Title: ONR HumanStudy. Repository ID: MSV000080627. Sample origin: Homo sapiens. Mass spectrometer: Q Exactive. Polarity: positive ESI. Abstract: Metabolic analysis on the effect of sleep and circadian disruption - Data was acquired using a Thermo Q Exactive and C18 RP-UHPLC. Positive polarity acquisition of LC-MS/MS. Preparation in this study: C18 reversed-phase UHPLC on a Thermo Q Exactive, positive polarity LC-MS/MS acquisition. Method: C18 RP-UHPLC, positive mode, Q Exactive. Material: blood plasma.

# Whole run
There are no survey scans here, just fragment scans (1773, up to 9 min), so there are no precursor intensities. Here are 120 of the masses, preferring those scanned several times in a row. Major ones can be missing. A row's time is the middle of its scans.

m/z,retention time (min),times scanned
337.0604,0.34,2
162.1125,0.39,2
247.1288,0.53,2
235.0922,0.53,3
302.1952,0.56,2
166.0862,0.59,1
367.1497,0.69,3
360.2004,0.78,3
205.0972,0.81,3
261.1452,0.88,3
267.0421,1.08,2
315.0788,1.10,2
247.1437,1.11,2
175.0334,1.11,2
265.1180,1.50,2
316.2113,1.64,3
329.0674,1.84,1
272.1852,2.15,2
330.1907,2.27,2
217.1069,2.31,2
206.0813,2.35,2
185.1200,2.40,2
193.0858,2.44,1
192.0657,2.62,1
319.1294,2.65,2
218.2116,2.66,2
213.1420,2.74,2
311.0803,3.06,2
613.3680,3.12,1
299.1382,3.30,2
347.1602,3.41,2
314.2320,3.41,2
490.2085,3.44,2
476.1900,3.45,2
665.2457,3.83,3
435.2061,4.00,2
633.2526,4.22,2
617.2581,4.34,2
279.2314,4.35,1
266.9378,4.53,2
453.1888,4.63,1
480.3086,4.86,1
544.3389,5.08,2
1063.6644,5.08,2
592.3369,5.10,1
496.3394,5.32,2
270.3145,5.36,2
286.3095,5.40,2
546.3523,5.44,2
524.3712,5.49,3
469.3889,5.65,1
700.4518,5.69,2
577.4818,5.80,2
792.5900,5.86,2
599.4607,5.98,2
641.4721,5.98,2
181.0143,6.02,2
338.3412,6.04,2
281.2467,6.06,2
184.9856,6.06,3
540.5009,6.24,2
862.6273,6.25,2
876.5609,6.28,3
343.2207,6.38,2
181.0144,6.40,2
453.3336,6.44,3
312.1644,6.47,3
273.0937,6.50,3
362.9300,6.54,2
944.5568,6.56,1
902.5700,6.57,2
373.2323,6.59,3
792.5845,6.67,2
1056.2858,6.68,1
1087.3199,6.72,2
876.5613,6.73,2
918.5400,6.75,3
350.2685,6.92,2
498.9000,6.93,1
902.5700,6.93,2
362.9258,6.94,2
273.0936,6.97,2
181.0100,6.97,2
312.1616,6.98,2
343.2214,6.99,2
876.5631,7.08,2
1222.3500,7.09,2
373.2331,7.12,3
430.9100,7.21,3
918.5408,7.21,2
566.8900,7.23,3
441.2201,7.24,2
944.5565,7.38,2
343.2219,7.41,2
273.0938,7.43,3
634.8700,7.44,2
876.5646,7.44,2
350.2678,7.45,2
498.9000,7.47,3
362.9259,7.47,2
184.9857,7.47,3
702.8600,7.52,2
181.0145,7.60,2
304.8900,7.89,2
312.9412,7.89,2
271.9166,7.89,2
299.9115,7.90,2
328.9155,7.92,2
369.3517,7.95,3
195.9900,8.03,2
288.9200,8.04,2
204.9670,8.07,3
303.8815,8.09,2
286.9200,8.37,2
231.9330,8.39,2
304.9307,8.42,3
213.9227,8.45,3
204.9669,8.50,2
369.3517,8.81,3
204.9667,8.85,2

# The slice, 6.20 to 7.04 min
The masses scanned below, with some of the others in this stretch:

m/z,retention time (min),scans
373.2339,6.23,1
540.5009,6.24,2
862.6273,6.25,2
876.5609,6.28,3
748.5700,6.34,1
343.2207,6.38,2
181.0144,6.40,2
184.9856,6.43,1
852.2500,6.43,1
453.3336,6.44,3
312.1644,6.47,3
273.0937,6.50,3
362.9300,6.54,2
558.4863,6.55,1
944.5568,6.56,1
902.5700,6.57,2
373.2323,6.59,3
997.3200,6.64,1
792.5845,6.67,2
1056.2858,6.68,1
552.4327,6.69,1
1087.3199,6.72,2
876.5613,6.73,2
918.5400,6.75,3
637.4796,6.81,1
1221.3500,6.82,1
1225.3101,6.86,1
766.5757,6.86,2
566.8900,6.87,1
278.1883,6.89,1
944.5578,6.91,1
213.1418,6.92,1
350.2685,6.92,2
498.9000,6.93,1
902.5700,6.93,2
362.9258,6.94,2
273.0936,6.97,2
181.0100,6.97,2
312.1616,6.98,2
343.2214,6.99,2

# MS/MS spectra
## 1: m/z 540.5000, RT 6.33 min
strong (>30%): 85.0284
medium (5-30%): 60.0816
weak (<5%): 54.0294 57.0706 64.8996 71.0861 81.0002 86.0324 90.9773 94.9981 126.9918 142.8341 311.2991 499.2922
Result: Ion formula probably C33H66NO4+. A better scan would help confirm this. (p = 0.56).
Peaks:
85.0284 C4H5O2+
60.0816 C3H10N+

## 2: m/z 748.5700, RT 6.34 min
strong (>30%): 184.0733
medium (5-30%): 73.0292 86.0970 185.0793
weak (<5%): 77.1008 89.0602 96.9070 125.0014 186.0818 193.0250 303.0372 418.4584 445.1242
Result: Small ions: 86.0970 C5H12N+, 73.0292 C3H5O2+.

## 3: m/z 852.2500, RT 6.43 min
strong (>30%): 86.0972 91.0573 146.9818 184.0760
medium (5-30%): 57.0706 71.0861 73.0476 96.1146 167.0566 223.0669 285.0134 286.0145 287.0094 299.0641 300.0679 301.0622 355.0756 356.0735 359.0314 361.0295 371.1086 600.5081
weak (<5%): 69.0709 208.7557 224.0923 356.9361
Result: Small ions: 86.0972 C5H12N+, 71.0861 C5H11+, 57.0706 C4H9+.

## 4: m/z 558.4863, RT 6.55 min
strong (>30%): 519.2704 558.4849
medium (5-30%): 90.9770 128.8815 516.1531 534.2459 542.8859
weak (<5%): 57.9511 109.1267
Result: Ion formula probably C34H65NNaO3+. Another ion of the same compound would help confirm this.

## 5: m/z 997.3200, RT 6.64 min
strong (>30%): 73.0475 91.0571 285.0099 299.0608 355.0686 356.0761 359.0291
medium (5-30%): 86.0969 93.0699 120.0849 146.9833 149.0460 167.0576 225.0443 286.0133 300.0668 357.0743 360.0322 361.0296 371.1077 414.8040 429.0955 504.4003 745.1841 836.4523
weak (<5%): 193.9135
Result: Reads as siloxane background ion. (p = 0.95)

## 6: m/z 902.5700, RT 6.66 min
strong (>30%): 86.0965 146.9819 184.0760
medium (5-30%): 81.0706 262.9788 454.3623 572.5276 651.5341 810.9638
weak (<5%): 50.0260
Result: Small ions: 86.0965 C5H12N+, 81.0706 C6H9+.

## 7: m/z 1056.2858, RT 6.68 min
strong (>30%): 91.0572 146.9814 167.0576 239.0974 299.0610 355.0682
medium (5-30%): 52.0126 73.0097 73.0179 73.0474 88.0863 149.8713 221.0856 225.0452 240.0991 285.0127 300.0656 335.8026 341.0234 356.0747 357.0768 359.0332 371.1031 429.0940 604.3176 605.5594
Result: Reads as siloxane background ion. (p = 0.95)

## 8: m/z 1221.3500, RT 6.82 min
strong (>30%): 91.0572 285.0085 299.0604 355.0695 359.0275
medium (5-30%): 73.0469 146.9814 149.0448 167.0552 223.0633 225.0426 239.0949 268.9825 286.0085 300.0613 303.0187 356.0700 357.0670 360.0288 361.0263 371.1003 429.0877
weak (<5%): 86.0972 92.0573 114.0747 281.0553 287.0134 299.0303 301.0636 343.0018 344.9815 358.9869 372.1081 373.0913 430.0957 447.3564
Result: Reads as siloxane background ion. (p = 0.95)

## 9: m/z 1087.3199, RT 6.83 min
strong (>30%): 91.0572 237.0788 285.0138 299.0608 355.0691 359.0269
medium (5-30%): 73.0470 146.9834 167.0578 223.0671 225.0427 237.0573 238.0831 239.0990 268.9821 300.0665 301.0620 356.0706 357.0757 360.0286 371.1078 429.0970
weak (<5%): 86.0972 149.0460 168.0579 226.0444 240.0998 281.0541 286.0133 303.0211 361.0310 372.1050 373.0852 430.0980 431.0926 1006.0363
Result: Reads as siloxane background ion. (p = 0.95)

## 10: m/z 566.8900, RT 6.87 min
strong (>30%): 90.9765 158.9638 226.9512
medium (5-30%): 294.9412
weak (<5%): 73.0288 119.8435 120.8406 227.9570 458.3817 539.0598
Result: Reads as salt cluster ion. (p = 0.80)

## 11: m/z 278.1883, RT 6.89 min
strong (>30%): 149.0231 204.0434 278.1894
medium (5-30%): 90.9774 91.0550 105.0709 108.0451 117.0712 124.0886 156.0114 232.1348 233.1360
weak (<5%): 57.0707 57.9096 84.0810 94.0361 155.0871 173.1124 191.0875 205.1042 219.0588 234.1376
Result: Ion formula C20H24N+; adduct and structure open. Some main peaks are unassigned, so the spectrum may be mixed.

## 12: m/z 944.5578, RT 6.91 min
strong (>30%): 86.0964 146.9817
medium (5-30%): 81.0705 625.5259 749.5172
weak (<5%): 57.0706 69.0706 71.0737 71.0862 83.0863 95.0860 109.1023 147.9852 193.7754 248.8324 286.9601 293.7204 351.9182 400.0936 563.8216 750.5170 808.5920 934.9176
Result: Small ions: 86.0964 C5H12N+, 81.0705 C6H9+. Often a marker: 86.0964 (leucine or isoleucine immonium); isomers are possible.

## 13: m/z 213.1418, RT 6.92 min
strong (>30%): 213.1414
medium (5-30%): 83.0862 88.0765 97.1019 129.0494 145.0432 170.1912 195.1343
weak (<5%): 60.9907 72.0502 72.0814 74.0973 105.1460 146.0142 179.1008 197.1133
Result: Small ions: 97.1019 C7H13+, 83.0862 C6H11+, 74.0973 C4H12N+, 72.0814 C4H10N+.

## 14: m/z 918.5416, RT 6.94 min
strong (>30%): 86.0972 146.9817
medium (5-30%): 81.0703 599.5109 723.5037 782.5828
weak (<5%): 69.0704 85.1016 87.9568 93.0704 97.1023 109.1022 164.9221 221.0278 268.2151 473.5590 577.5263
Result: Small ions: 86.0972 C5H12N+, 81.0703 C6H9+. Often a marker: 86.0972 (leucine or isoleucine immonium); isomers are possible.

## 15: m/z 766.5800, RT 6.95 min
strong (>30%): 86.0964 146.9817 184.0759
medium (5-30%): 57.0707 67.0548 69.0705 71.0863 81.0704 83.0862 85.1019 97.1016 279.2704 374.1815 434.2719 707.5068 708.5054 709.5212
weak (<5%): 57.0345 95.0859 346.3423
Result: Ion formula probably C44H81NO7P+. Another ion of the same compound would help confirm this. (p = 0.63).
Peaks:
184.0759 C12H10NO+
97.1016 C7H13+
95.0859 C7H11+
86.0964 C5H12N+
85.1019 C6H13+
83.0862 C6H11+
81.0704 C6H9+
71.0863 C5H11+
69.0705 C5H9+
67.0548 C5H7+
57.0707 C4H9+

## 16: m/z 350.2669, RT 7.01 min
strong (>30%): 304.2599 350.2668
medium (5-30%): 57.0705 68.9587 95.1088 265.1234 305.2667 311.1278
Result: Precursor loses CH2O2 to 304.2599. Small ions: 57.0705 C4H9+.

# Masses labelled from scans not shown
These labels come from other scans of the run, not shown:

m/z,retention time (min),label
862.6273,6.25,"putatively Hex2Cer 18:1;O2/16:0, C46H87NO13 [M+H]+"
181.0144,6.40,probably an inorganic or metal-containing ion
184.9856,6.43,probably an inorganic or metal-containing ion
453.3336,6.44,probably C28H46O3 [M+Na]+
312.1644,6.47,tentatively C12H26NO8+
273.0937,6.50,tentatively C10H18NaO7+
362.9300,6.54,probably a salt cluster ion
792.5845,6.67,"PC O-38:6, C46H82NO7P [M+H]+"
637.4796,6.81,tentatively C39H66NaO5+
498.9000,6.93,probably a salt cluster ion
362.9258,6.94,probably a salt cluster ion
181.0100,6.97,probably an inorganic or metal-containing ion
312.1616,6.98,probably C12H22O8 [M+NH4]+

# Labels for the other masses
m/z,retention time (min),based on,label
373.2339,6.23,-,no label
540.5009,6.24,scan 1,tentatively C33H66NO4+
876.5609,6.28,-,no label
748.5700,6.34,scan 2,no label
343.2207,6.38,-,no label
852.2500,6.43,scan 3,no label
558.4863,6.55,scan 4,tentatively C34H65NNaO3+
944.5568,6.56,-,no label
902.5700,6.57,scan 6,no label
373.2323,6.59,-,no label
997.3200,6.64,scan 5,probably a siloxane background ion
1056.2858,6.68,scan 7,probably a siloxane background ion
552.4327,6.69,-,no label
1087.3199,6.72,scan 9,probably a siloxane background ion
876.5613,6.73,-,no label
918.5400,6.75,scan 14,no label
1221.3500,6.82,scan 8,probably a siloxane background ion
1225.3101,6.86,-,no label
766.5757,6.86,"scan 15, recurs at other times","tentatively C44H81NO7P+ (perhaps background, or a peak's tail)"
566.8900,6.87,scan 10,probably a salt cluster ion
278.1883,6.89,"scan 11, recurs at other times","probably C20H24N+ (the spectrum may be mixed) (perhaps background, or a peak's tail)"
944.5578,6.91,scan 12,no label
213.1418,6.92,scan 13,no label
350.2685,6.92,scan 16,no label
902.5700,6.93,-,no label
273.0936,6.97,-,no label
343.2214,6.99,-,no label